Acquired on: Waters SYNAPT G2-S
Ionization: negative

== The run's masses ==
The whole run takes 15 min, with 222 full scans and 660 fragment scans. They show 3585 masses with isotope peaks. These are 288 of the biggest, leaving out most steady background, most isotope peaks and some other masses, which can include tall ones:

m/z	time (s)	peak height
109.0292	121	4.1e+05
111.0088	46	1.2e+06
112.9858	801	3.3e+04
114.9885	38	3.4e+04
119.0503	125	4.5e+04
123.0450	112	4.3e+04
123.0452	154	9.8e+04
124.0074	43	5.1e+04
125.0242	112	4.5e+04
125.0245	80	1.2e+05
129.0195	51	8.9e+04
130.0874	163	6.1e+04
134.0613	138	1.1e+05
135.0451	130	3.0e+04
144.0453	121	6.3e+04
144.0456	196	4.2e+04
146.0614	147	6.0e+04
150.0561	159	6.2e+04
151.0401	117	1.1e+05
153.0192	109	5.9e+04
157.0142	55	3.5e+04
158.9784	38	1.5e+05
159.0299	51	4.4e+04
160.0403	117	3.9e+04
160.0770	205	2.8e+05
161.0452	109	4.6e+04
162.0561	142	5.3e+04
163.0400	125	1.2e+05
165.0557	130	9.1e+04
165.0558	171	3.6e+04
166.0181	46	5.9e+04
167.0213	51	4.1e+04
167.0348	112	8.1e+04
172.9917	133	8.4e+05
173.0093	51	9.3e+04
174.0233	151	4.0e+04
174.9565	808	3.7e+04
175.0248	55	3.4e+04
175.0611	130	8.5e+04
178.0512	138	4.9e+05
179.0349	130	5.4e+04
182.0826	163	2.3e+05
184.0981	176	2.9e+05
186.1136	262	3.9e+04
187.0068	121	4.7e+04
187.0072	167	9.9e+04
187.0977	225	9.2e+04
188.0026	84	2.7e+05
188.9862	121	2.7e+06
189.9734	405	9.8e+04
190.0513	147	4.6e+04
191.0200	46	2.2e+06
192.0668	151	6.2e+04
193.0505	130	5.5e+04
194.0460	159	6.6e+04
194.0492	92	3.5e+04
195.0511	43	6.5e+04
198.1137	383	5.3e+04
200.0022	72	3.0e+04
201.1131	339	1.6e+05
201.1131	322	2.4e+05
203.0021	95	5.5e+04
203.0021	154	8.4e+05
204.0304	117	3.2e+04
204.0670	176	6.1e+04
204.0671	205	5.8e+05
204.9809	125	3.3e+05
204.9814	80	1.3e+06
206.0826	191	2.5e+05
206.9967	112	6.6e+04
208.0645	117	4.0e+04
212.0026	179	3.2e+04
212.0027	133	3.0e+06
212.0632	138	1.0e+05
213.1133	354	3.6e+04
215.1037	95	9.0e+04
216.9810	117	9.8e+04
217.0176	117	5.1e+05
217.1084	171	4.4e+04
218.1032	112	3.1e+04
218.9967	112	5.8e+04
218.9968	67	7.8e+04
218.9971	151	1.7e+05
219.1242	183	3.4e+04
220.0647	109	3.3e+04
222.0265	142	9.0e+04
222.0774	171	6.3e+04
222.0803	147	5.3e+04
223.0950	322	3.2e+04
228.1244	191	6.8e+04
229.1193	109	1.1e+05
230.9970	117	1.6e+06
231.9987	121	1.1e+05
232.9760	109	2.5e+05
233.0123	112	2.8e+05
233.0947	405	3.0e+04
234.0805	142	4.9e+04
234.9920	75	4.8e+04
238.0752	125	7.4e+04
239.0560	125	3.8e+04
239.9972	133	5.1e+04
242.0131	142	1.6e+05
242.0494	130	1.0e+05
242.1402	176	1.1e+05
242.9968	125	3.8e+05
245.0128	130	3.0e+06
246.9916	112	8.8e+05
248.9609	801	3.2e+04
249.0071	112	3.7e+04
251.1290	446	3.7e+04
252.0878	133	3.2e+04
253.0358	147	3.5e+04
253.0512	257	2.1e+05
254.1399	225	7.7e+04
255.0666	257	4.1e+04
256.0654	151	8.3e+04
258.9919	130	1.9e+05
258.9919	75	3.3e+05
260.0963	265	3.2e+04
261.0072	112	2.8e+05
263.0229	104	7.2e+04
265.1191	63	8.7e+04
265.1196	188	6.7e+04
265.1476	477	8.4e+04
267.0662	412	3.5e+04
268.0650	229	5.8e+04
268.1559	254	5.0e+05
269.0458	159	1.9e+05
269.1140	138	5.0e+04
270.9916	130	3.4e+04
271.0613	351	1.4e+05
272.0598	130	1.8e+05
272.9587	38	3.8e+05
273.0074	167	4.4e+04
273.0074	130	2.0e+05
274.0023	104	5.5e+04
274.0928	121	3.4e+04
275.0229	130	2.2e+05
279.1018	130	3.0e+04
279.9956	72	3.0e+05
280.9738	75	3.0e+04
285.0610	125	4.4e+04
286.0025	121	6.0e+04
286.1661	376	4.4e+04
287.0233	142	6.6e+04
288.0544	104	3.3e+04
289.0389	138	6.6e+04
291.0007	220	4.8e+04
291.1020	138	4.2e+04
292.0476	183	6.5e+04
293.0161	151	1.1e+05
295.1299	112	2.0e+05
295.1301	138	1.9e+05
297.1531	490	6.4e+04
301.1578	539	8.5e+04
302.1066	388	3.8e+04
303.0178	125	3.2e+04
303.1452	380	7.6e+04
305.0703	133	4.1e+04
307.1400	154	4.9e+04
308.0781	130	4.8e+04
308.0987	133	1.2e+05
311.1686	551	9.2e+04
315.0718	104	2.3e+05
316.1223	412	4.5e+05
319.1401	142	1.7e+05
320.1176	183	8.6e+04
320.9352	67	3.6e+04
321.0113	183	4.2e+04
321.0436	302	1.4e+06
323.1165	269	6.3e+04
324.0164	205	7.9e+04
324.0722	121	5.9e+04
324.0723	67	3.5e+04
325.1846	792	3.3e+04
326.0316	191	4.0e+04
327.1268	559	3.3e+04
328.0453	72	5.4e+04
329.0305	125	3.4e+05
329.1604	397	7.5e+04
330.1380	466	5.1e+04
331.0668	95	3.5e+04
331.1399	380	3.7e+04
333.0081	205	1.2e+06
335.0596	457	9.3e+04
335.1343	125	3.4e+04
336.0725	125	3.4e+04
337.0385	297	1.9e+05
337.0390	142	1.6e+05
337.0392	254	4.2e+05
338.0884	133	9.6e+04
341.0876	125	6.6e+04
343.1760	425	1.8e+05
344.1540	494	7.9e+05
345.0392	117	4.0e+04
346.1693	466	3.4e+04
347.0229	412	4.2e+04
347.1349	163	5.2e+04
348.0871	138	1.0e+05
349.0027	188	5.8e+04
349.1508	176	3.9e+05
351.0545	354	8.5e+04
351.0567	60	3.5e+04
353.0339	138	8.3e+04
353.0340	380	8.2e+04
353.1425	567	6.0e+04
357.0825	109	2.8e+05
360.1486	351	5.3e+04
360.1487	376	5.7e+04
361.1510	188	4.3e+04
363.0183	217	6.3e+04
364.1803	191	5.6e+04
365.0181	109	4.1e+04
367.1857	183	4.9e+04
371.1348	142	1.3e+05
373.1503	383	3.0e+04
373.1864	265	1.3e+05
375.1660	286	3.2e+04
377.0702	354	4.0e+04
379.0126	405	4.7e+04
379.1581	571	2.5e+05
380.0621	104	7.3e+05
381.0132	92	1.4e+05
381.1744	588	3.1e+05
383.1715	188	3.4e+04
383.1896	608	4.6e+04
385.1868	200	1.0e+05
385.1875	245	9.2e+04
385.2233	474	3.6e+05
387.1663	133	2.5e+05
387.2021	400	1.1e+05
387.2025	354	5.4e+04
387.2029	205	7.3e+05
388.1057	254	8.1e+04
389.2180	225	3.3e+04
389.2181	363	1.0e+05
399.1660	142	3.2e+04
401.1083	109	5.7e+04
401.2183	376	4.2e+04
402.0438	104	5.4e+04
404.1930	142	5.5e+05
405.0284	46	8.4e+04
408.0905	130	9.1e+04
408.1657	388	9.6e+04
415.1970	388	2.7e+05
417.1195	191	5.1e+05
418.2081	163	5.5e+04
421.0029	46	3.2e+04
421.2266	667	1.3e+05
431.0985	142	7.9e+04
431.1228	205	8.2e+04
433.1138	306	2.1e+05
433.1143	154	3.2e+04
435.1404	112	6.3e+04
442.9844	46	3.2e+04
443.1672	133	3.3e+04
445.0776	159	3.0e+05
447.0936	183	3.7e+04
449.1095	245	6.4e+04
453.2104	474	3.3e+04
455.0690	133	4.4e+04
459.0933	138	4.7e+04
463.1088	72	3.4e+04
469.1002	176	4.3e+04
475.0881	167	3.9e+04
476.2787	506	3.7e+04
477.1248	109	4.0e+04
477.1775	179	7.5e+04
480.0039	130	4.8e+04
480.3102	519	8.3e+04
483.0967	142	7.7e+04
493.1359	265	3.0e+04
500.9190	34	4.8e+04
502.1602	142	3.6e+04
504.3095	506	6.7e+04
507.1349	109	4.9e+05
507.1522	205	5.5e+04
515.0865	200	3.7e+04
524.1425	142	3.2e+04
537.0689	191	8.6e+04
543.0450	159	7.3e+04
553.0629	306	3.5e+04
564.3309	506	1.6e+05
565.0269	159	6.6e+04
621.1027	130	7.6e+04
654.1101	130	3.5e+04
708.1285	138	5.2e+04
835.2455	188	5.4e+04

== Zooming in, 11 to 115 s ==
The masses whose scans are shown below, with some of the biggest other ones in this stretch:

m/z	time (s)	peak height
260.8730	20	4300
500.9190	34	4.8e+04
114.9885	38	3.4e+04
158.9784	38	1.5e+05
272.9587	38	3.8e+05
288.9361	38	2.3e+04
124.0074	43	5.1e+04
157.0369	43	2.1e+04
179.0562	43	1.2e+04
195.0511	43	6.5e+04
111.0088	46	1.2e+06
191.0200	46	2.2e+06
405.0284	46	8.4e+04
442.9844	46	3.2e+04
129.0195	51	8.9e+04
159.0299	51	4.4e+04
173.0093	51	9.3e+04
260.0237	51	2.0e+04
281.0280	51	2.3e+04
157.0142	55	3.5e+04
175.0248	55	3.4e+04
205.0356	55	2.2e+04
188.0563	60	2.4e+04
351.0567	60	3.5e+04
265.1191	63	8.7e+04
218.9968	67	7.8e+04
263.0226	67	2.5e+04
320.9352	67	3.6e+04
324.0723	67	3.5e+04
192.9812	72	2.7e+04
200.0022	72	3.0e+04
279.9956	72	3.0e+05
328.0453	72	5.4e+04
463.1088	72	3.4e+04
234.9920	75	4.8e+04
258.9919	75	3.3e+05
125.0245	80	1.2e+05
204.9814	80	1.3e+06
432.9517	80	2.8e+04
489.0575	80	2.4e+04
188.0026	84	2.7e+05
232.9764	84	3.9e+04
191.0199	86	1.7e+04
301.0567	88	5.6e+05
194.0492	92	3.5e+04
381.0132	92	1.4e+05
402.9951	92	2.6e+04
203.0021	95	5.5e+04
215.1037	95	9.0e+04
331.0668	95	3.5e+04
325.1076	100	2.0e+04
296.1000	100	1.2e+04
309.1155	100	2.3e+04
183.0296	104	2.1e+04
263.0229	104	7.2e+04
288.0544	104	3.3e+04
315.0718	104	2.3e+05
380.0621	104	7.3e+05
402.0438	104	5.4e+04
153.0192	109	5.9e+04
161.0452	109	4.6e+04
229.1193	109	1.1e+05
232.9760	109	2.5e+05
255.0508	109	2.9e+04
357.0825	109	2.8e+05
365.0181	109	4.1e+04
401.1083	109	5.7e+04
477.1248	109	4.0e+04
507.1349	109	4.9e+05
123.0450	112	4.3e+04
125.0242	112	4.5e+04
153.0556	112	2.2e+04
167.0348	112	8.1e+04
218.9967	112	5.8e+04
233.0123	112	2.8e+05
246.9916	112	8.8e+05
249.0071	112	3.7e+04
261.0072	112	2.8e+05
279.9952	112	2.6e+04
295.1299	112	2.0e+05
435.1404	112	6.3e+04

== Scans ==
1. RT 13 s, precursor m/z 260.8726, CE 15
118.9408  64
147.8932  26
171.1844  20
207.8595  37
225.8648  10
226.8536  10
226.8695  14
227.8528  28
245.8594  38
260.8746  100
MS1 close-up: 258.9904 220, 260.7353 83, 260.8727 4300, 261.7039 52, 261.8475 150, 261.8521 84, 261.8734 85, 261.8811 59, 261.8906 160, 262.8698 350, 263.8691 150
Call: Likely inorganic or metal-containing ion. A better scan would help confirm this.

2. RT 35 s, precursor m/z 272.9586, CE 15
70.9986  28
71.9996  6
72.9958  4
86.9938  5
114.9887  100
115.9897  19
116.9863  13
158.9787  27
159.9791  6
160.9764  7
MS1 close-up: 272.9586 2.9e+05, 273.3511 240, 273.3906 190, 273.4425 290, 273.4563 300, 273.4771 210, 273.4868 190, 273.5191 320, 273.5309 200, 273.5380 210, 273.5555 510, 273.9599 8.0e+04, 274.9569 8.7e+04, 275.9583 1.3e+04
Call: No formula scored well. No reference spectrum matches.

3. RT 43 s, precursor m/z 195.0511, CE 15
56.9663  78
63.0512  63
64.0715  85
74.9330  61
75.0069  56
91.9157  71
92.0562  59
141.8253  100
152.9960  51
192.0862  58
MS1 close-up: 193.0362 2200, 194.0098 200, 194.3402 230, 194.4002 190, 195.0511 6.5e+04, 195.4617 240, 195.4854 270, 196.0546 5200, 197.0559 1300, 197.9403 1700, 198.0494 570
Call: Best ion formula, uncertain: C6H11O7-. A better scan would help confirm this. Much of the strong signal is not assigned to this ion.

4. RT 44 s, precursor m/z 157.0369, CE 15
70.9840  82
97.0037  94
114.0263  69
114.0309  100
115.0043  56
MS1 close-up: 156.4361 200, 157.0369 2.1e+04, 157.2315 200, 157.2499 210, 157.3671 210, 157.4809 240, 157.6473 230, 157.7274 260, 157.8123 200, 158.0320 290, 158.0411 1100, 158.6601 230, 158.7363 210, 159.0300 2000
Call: [M-H]- of C4H6N4O3, probably Allantoin, NC(=O)NC1N=C(O)N=C1O. Much of the strong signal is not assigned to this ion.

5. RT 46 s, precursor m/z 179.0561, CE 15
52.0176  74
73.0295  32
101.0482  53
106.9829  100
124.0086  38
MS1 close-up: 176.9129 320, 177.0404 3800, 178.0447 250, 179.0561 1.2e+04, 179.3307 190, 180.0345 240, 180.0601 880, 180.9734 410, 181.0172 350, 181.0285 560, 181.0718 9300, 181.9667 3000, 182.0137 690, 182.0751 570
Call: Best ion formula, uncertain: C6H11O6-. A better scan would help confirm this. Much of the strong signal is not assigned to this ion.

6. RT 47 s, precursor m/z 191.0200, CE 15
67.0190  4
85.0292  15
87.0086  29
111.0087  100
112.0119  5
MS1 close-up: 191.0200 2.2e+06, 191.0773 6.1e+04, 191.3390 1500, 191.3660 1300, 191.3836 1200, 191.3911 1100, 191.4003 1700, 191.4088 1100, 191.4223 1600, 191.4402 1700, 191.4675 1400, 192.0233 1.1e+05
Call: [M-H]- of Citric acid (C6H8O7); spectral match. O=C(O)CC(O)(CC(=O)O)C(=O)O No standard was run, so an isomer is possible.
Peak assignments:
- m/z 85.0292 C4H5O2-
- m/z 87.0086 C3H3O3-
- m/z 111.0087 C5H3O3- (CH4O4 lost)

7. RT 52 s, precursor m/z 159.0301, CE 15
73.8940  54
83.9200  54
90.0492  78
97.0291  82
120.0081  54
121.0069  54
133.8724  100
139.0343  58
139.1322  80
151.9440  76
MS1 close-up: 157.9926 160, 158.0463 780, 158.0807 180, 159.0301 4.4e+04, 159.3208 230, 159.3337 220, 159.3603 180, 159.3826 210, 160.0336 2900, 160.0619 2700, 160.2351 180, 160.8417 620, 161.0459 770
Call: Best ion formula, uncertain: C6H7O5-. Much of the strong signal is not assigned to this ion.

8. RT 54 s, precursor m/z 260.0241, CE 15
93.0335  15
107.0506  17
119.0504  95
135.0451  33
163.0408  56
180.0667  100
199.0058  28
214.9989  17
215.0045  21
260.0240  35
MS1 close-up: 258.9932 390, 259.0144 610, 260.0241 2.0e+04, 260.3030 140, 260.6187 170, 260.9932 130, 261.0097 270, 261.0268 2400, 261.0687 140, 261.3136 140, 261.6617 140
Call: [M-H]- of C9H11NO6S, probably tyrosine O-sulfate, NC(Cc1ccc(OS(=O)(=O)O)cc1)C(=O)O.
Peak assignments:
- m/z 93.0335 C6H5O-
- m/z 107.0506 C7H7O-
- m/z 119.0504 C8H7O-
- m/z 135.0451 C8H7O2-
- m/z 163.0408 C9H7O3- (H3NO3S lost)
- m/z 180.0667 C9H10NO3- (SO3 lost)
- m/z 199.0058 C8H7O4S- (CH3NO2 lost)
- m/z 260.0240 precursor
Ranked candidates for C9H11NO6S [M-H]-:
- 74% tyrosine O-sulfate, NC(Cc1ccc(OS(=O)(=O)O)cc1)C(=O)O
- 26% not listed

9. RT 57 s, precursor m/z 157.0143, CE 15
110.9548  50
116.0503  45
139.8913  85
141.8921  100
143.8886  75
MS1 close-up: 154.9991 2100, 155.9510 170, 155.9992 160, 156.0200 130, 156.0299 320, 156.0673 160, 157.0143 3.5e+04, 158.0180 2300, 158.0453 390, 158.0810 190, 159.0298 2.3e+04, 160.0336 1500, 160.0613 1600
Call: Best ion formula, uncertain: C6H5O5-. Much of the strong signal is not assigned to this ion.

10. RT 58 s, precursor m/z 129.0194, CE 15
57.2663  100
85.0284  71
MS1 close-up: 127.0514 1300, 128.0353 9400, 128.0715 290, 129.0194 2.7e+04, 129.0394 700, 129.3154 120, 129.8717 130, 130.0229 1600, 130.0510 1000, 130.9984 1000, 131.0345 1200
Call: Composition C5H5O4-; not identified further. Another ion of the same compound would help confirm this. Much of the strong signal is not assigned to this ion.

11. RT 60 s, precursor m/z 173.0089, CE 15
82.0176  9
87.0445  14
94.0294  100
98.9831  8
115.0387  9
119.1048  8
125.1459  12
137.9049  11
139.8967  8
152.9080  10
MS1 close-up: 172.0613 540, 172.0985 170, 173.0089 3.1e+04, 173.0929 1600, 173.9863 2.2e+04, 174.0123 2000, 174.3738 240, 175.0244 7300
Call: Best ion formula, uncertain: C6H5O6-. Much of the strong signal is not assigned to this ion.

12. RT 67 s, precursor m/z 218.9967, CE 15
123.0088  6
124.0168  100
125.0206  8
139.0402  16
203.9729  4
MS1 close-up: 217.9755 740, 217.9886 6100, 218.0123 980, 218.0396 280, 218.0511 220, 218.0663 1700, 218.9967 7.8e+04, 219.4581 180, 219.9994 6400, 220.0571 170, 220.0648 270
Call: Ion C7H7O6S-, likely [M-H]- of C7H8O6S; structure open.
Peak assignments:
- m/z 139.0402 C7H7O3- (SO3 lost)
Ranked candidates for C7H8O6S [M-H]-:
- 9% Methylpyrogallol sulfate 1, COc1cccc(O)c1OS(=O)(=O)O
- 7% Methylpyrogallol sulfate 2, COc1cccc(OS(=O)(=O)O)c1O
- 4% 2-methylpyrogallol sulfate, COc1c(O)cccc1OS(=O)(=O)O
- 80% not listed

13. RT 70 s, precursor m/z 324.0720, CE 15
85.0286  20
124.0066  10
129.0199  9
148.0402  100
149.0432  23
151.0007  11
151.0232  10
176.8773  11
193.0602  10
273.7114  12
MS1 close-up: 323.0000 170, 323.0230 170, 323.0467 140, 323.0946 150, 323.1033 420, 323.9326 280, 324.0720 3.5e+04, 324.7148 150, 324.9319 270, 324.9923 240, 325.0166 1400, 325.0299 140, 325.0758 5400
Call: Best ion formula, uncertain: C14H14NO8-. A better scan would help confirm this.
Peak assignments:
- m/z 85.0286 C4H5O2-
- m/z 129.0199 C5H5O4-
- m/z 148.0402 C8H6NO2-

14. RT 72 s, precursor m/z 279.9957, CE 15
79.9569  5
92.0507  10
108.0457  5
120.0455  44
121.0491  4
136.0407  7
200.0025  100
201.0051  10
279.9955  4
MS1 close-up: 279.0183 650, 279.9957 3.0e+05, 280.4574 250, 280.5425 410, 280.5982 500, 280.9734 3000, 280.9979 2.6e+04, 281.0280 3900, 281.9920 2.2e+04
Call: Candidate ion formulas, none certain: C8H10NO6S2- 0.60. The first would be C8H11NO6S2 as [M-H]-. Assuming C8H10NO6S2-: fragment formulas: 200.0025 C7H6NO4S-, 136.0407 C7H6NO2-, 120.0455 C7H6NO-, 108.0457 C6H6NO-, 92.0507 C6H6N-. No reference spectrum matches.

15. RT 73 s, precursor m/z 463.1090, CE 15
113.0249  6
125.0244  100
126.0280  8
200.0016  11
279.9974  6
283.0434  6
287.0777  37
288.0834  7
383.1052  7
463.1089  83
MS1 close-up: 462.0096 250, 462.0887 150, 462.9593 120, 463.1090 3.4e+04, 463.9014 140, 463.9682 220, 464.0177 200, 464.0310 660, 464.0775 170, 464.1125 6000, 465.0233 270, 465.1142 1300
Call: Neutral losses: C6H8O6 to 287.0777. No formula scored well. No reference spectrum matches.

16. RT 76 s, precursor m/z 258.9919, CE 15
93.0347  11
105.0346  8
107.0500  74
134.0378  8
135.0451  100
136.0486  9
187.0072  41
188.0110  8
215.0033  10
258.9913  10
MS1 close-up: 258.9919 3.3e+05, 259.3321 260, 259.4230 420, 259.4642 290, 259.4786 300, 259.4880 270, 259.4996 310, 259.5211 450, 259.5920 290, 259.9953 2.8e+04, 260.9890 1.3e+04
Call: Ion C9H7O7S-, likely [M-H]- of C9H8O7S; structure open.
Peak assignments:
- m/z 93.0347 C6H5O-
- m/z 105.0346 C7H5O-
- m/z 107.0500 C7H7O-
- m/z 135.0451 C8H7O2-
- m/z 187.0072 C7H7O4S- (C2O3 lost)
- m/z 215.0033 C8H7O5S- (CO2 lost)
- m/z 258.9913 precursor
Ranked candidates for C9H8O7S [M-H]-:
- 44% 2-oxo-3-[4-(sulfooxy)phenyl]propanoic acid, O=C(O)C(=O)Cc1ccc(OS(=O)(=O)O)cc1
- 56% not listed

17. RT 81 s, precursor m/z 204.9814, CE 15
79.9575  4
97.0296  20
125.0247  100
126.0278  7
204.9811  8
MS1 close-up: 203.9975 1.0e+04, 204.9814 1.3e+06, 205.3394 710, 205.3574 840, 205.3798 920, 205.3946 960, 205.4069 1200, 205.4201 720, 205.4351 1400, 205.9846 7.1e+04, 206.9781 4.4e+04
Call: Composition C6H5O6S-; not identified further.
Peak assignments:
- m/z 97.0296 C5H5O2-
- m/z 125.0247 C6H5O3- (SO3 lost)
- m/z 204.9811 precursor

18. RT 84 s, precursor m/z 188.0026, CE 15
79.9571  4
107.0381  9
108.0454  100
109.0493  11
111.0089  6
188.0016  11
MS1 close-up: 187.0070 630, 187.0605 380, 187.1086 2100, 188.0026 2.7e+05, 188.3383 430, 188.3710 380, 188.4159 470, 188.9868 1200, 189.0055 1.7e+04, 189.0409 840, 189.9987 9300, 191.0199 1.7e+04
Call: Ion C6H6NO4S-, likely [M-H]- of C6H7NO4S; structure open.
Peak assignments:
- m/z 108.0454 C6H6NO- (SO3 lost)
- m/z 111.0089 C5H3O3- (CH3NOS lost)
- m/z 188.0016 precursor

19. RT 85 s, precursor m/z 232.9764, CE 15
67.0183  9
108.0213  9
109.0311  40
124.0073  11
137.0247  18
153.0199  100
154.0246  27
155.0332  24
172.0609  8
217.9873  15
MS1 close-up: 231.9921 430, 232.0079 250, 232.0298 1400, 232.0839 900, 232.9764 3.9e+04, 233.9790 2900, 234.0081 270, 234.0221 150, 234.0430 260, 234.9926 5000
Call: Ion C7H5O7S-, likely [M-H]- of C7H6O7S; structure open.
Peak assignments:
- m/z 67.0183 C4H3O-
- m/z 109.0311 C6H5O2-
- m/z 137.0247 C7H5O3- (O4S lost)
- m/z 153.0199 C7H5O4- (SO3 lost)

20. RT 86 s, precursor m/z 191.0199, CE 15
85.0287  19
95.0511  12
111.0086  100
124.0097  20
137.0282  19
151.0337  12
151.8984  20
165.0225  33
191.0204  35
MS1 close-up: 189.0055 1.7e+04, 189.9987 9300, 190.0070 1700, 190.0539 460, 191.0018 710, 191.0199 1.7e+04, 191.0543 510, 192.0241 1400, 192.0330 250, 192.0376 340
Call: [M-H]- of C6H8O7; best candidate, uncertain: Citric acid, O=C(O)CC(O)(CC(=O)O)C(=O)O.
Peak assignments:
- m/z 85.0287 C4H5O2-
- m/z 111.0086 C5H3O3- (CH4O4 lost)
- m/z 191.0204 precursor
Ranked candidates for C6H8O7 [M-H]-:
- 61% Citric acid, O=C(O)CC(O)(CC(=O)O)C(=O)O
- 39% not listed

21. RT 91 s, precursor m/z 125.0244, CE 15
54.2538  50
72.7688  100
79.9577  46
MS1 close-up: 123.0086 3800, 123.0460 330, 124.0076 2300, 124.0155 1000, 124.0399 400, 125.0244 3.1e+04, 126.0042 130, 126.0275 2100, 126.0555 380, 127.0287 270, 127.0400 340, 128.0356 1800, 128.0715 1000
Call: Appears at about the same time as scan 17, whose fragments include this mass, so it may be a piece formed before the scan. From this scan alone: Composition C6H5O3-; not identified further. May be an in-source fragment. Much of the strong signal is not assigned to this ion.

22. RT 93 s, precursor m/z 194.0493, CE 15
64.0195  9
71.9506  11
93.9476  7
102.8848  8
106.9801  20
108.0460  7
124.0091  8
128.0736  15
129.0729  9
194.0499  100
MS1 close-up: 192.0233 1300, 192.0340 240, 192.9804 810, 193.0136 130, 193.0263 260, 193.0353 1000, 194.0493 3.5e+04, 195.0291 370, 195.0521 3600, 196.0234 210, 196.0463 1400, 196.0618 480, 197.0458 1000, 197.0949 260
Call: No formula scored well. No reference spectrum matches.

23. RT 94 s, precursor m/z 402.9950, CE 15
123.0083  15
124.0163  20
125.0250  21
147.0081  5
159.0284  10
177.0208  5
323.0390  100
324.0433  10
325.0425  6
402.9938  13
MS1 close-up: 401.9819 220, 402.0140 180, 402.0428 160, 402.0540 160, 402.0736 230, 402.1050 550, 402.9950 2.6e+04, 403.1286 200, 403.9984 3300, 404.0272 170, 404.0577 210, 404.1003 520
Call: Ion C12H12NaO12S-, likely [M+Na-2H]- of C12H14O12S; structure open. Another ion of the same compound would help confirm this.
Peak assignments:
- m/z 125.0250 C6H5O3-
- m/z 323.0390 C12H12NaO9- (SO3 lost)
- m/z 402.9938 precursor

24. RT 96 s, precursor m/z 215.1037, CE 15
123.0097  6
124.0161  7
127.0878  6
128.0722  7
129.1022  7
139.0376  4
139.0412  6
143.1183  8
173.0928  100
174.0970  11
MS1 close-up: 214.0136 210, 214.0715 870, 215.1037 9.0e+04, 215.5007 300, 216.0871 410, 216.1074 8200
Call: Ion C9H15N2O4-, likely [M-H]- of C9H16N2O4; structure open.
Peak assignments:
- m/z 127.0878 C6H11N2O- (C3H4O3 lost)
- m/z 128.0722 C6H10NO2- (C3H5NO2 lost)
- m/z 129.1022 C6H13N2O- (C3H2O3 lost)
- m/z 139.0412 C7H7O3- (C2H8N2O lost)
- m/z 143.1183 C7H15N2O- (C2O3 lost)
- m/z 173.0928 C7H13N2O3- (C2H2O lost)
Ranked candidates for C9H16N2O4 [M-H]-:
- 34% 2,5-Bis(acetylamino)pentanoic acid, CC(=O)NCCCC(NC(C)=O)C(=O)O
- 66% not listed

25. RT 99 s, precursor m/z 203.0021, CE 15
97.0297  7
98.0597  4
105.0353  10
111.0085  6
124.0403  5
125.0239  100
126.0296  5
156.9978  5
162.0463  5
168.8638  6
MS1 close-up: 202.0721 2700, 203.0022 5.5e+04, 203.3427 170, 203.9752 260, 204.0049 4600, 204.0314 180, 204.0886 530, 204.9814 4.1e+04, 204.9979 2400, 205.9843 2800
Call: Composition C7H7O5S-; not identified further.
Peak assignments:
- m/z 97.0297 C5H5O2-
- m/z 105.0353 C7H5O- (H2O4S lost)
- m/z 111.0085 C5H3O3- (C2H4O2S lost)
- m/z 125.0239 C6H5O3- (CH2O2S lost)
- m/z 156.9978 C6H5O3S- (CH2O2 lost)

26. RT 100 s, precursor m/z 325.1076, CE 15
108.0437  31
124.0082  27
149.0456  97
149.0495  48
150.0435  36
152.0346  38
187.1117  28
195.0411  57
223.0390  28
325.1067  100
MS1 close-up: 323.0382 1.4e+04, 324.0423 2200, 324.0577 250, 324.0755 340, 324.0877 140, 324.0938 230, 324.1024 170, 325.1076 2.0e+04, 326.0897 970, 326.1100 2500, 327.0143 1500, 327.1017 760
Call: Candidate ion formulas, none certain: C11H21N2O7S- 0.40. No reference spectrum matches.

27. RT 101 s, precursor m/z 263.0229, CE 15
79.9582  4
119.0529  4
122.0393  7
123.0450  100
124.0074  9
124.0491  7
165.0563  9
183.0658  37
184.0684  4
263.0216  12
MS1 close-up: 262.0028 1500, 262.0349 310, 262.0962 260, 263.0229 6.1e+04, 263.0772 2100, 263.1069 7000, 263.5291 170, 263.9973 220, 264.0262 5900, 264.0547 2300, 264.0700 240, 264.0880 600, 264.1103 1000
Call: Ion C9H11O7S-, likely [M-H]- of C9H12O7S; structure open.
Peak assignments:
- m/z 123.0450 C7H7O2-
- m/z 165.0563 C9H9O3- (H2O4S lost)
- m/z 183.0658 C9H11O4- (SO3 lost)
- m/z 263.0216 precursor
Ranked candidates for C9H12O7S [M-H]-:
- 7% O=S(=O)(O)Oc1ccc(CC(O)CO)cc1O (in silico)
- 6% O=S(=O)(O)Oc1cc(CC(O)CO)ccc1O (in silico)
- 87% not listed

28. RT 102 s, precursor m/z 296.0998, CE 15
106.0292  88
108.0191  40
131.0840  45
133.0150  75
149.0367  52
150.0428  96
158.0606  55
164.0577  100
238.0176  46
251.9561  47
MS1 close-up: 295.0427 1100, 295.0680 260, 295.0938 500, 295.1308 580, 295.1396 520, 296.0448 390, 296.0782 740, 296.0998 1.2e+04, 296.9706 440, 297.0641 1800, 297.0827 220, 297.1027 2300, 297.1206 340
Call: Best ion formula, uncertain: C11H14N5O5-.
Peak assignments:
- m/z 106.0292 C6H4NO-
- m/z 108.0191 C4H2N3O-
- m/z 131.0840 C5H11N2O2-
- m/z 149.0367 C7H5N2O2-
- m/z 150.0428 C5H4N5O-
- m/z 164.0577 C6H6N5O-
Ranked candidates for C11H15N5O5 [M-H]-:
- 11% 7-Methylguanosine, C[n+]1cn(C2OC(CO)C(O)C2O)c2nc(N)[n-]c(=O)c21
- 89% not listed

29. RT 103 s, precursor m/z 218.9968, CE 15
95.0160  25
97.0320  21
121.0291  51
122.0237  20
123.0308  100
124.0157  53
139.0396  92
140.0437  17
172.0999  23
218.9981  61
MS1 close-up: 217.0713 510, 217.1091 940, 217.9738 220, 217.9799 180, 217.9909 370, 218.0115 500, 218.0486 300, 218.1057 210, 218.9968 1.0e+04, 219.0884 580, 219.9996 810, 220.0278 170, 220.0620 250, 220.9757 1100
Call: Best ion formula, uncertain: C7H7O6S-.

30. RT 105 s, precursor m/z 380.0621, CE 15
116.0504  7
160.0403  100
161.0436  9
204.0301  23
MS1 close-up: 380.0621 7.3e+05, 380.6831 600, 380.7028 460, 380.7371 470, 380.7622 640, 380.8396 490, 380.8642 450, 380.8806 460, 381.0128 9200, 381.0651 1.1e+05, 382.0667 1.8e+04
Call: Ion C16H14NO10-, likely [M-H]- of C16H15NO10; structure open. Class: Organooxygen compounds.
Peak assignments:
- m/z 116.0504 C8H6N-
- m/z 160.0403 C9H6NO2-
- m/z 204.0301 C10H6NO4-

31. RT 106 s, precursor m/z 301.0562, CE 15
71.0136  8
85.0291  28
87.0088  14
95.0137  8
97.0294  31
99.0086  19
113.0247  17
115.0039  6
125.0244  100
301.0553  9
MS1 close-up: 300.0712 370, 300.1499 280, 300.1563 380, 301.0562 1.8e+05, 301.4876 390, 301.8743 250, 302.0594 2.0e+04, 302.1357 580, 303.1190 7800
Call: Ion C12H13O9-, likely [M-H]- of C12H14O9; structure open.
Peak assignments:
- m/z 71.0136 C3H3O2-
- m/z 85.0291 C4H5O2-
- m/z 87.0088 C3H3O3-
- m/z 95.0137 C5H3O2-
- m/z 97.0294 C5H5O2-
- m/z 99.0086 C4H3O3-
- m/z 113.0247 C5H5O3-
- m/z 115.0039 C4H3O4-
- m/z 125.0244 C6H5O3-
- m/z 301.0553 precursor
Ranked candidates for C12H14O9 [M-H]-:
- 11% O=C(O)C1OC(Oc2ccc(O)cc2O)C(O)C(O)C1O
- 8% O=C(O)C1OC(Oc2cc(O)cc(O)c2)C(O)C(O)C1O
- 3% Cc1occc(=O)c1OC1OC(C(=O)O)C(O)C(O)C1O (in silico)
- 78% not listed

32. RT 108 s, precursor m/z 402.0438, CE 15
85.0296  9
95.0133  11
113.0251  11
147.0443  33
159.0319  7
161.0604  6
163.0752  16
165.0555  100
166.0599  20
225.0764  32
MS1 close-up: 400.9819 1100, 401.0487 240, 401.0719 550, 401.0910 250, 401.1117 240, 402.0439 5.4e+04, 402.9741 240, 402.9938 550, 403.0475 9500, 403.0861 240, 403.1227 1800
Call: Elutes with scan 30, and the two masses fit one molecule, C16H15NO10, as [M-H]- there and [M+Na-2H]- here. So this ion is probably C16H13NNaO10-.
Peak assignments:
- m/z 85.0296 C4H5O2-
- m/z 95.0133 C5H3O2-
- m/z 113.0251 C5H5O3-
- m/z 161.0604 C10H9O2-
- m/z 165.0555 C9H9O3-

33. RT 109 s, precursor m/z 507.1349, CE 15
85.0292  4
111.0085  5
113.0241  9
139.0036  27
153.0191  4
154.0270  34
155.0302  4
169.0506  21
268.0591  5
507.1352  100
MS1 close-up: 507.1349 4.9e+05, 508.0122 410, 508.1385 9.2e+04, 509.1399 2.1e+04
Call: Ion C20H27O15-, likely [M-H]- of C20H28O15; structure open.
Peak assignments:
- m/z 85.0292 C4H5O2-
- m/z 111.0085 C5H3O3-
- m/z 113.0241 C5H5O3-
- m/z 153.0191 C7H5O4-
- m/z 169.0506 C8H9O4-
- m/z 507.1352 precursor

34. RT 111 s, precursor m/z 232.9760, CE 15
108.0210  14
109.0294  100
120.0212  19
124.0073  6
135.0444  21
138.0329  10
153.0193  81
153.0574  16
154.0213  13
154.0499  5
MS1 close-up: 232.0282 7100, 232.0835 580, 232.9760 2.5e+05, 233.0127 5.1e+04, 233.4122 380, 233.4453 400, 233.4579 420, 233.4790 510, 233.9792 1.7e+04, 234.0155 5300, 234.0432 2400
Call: Composition C7H5O7S-; not identified further.
Peak assignments:
- m/z 109.0294 C6H5O2-
- m/z 153.0193 C7H5O4- (SO3 lost)

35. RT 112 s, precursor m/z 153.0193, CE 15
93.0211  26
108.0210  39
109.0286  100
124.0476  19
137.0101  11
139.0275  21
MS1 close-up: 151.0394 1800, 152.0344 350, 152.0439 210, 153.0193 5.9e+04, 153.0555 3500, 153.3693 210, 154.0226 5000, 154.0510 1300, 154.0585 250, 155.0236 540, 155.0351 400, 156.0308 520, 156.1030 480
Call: Comes out with scan 33, whose fragments include this mass, so it may be a piece formed before the scan. Without that clue: [M-H]- of C7H6O4; best candidate, uncertain: 2,5-dihydroxybenzoic acid, O=C(O)c1cc(O)ccc1O.
Peak assignments:
- m/z 109.0286 C6H5O2- (CO2 lost)
Ranked candidates for C7H6O4 [M-H]-:
- 52% 2,5-dihydroxybenzoic acid, O=C(O)c1cc(O)ccc1O
- 5% 2,3-Dihydroxybenzoic acid, O=C(O)c1cccc(O)c1O
- 43% not listed

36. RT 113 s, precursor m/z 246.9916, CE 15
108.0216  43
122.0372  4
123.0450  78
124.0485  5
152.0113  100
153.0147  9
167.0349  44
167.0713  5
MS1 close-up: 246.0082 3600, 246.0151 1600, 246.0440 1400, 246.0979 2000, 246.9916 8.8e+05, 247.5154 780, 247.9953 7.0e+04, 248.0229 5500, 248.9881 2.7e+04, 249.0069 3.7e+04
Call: Ion C8H7O7S-, likely [M-H]- of C8H8O7S; structure open.
Peak assignments:
- m/z 123.0450 C7H7O2-
- m/z 167.0349 C8H7O4- (SO3 lost)
Ranked candidates for C8H8O7S [M-H]-:
- 19% vanillic acid sulfateacid lactone, COc1cc(C(=O)O)ccc1OS(=O)(=O)O
- 16% 4-methoxy-3-(sulfooxy)benzoic acid, COc1ccc(C(=O)O)cc1OS(=O)(=O)O
- 65% not listed

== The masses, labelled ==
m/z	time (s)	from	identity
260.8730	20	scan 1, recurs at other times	probably an inorganic or metal-containing ion (perhaps background, or a peak's tail)
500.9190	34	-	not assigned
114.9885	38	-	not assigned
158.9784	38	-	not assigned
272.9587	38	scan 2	not assigned
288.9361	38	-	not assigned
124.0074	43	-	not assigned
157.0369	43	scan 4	likely Allantoin, C4H6N4O3 [M-H]- (the spectrum may be mixed)
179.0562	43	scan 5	tentatively C6H11O6- (the spectrum may be mixed)
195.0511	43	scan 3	tentatively C6H11O7- (the spectrum may be mixed)
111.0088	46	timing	probably an in-source fragment of the molecule that gives 191.0200 (putatively Citric acid)
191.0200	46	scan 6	putatively Citric acid, C6H8O7 [M-H]-
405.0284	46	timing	probably [2M+Na-2H]- of the molecule that gives 191.0200 (putatively Citric acid)
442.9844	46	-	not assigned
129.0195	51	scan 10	probably C5H5O4- (the spectrum may be mixed), which with 175.0248 and 281.0280 fits [M-H]- of C5H6O4
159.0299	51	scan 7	tentatively C6H7O5- (the spectrum may be mixed)
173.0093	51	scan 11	tentatively C6H5O6- (the spectrum may be mixed)
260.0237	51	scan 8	likely tyrosine O-sulfate, C9H11NO6S [M-H]-
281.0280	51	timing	probably [2M+Na-2H]- of the molecule that gives 129.0195 (C5H6O4)
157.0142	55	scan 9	tentatively C6H5O5- (the spectrum may be mixed)
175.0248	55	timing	probably [M+HCOO]- of the molecule that gives 129.0195 (C5H6O4)
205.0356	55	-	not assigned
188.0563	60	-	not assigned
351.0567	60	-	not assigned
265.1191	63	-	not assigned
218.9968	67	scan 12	probably C7H8O6S [M-H]-
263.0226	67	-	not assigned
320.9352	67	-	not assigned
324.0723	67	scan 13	tentatively C14H14NO8-
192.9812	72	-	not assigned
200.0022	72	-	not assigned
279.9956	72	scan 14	not assigned
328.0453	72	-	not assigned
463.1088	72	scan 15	not assigned
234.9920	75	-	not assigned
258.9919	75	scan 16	probably C9H8O7S [M-H]-
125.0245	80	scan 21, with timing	C6H5O3-, probably an in-source fragment of the molecule that gives 204.9814 (C6H5O6S-)
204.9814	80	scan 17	C6H5O6S-
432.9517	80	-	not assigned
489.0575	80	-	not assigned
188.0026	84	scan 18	probably C6H7NO4S [M-H]-
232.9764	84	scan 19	probably C7H6O7S [M-H]-
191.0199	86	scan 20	tentatively Citric acid, C6H8O7 [M-H]-
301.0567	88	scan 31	probably C12H14O9 [M-H]-
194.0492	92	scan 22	not assigned
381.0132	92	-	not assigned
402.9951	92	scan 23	probably C12H14O12S [M+Na-2H]-
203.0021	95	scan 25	C7H7O5S-
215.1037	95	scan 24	probably C9H16N2O4 [M-H]-
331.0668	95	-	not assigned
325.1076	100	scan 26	not assigned
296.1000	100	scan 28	tentatively C11H14N5O5-
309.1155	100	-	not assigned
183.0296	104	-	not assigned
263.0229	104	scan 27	probably C9H12O7S [M-H]-
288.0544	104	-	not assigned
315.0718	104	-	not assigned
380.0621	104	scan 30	probably C16H15NO10 [M-H]-
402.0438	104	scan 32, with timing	probably [M+Na-2H]- of the molecule that gives 380.0621 (C16H15NO10)
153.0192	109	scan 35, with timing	tentatively 2,5-dihydroxybenzoic acid, C7H6O4 [M-H]-, though it may just be an in-source fragment of the molecule that gives 507.1349 (C20H28O15)
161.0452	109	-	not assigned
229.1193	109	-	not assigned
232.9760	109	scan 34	C7H5O7S-
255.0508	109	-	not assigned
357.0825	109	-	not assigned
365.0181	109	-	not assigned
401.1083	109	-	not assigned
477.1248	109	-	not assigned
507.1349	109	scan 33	probably C20H28O15 [M-H]-
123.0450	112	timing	probably an in-source fragment of the molecule that gives 246.9916 (C8H8O7S)
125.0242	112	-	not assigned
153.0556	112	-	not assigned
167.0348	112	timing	probably an in-source fragment of the molecule that gives 246.9916 (C8H8O7S)
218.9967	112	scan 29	tentatively C7H7O6S-
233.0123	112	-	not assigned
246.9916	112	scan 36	probably C8H8O7S [M-H]-
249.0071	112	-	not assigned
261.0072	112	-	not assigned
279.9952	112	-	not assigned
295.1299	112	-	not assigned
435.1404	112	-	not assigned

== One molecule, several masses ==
- At 46 s, 3 masses probably come from one molecule, putatively Citric acid (C6H8O7): 191.0200 [M-H]-, 405.0284 [2M+Na-2H]- and 111.0088 fragment.
- At 51 s, 3 masses probably come from one molecule, C5H6O4: 129.0195 [M-H]-, 175.0248 [M+HCOO]- and 281.0280 [2M+Na-2H]-.
- At 104 s, 2 masses probably come from one molecule, C16H15NO10: 380.0621 [M-H]- and 402.0438 [M+Na-2H]-.
- At 112 s, 3 masses probably come from one molecule, C8H8O7S: 246.9916 [M-H]-, 123.0450 fragment and 167.0348 fragment.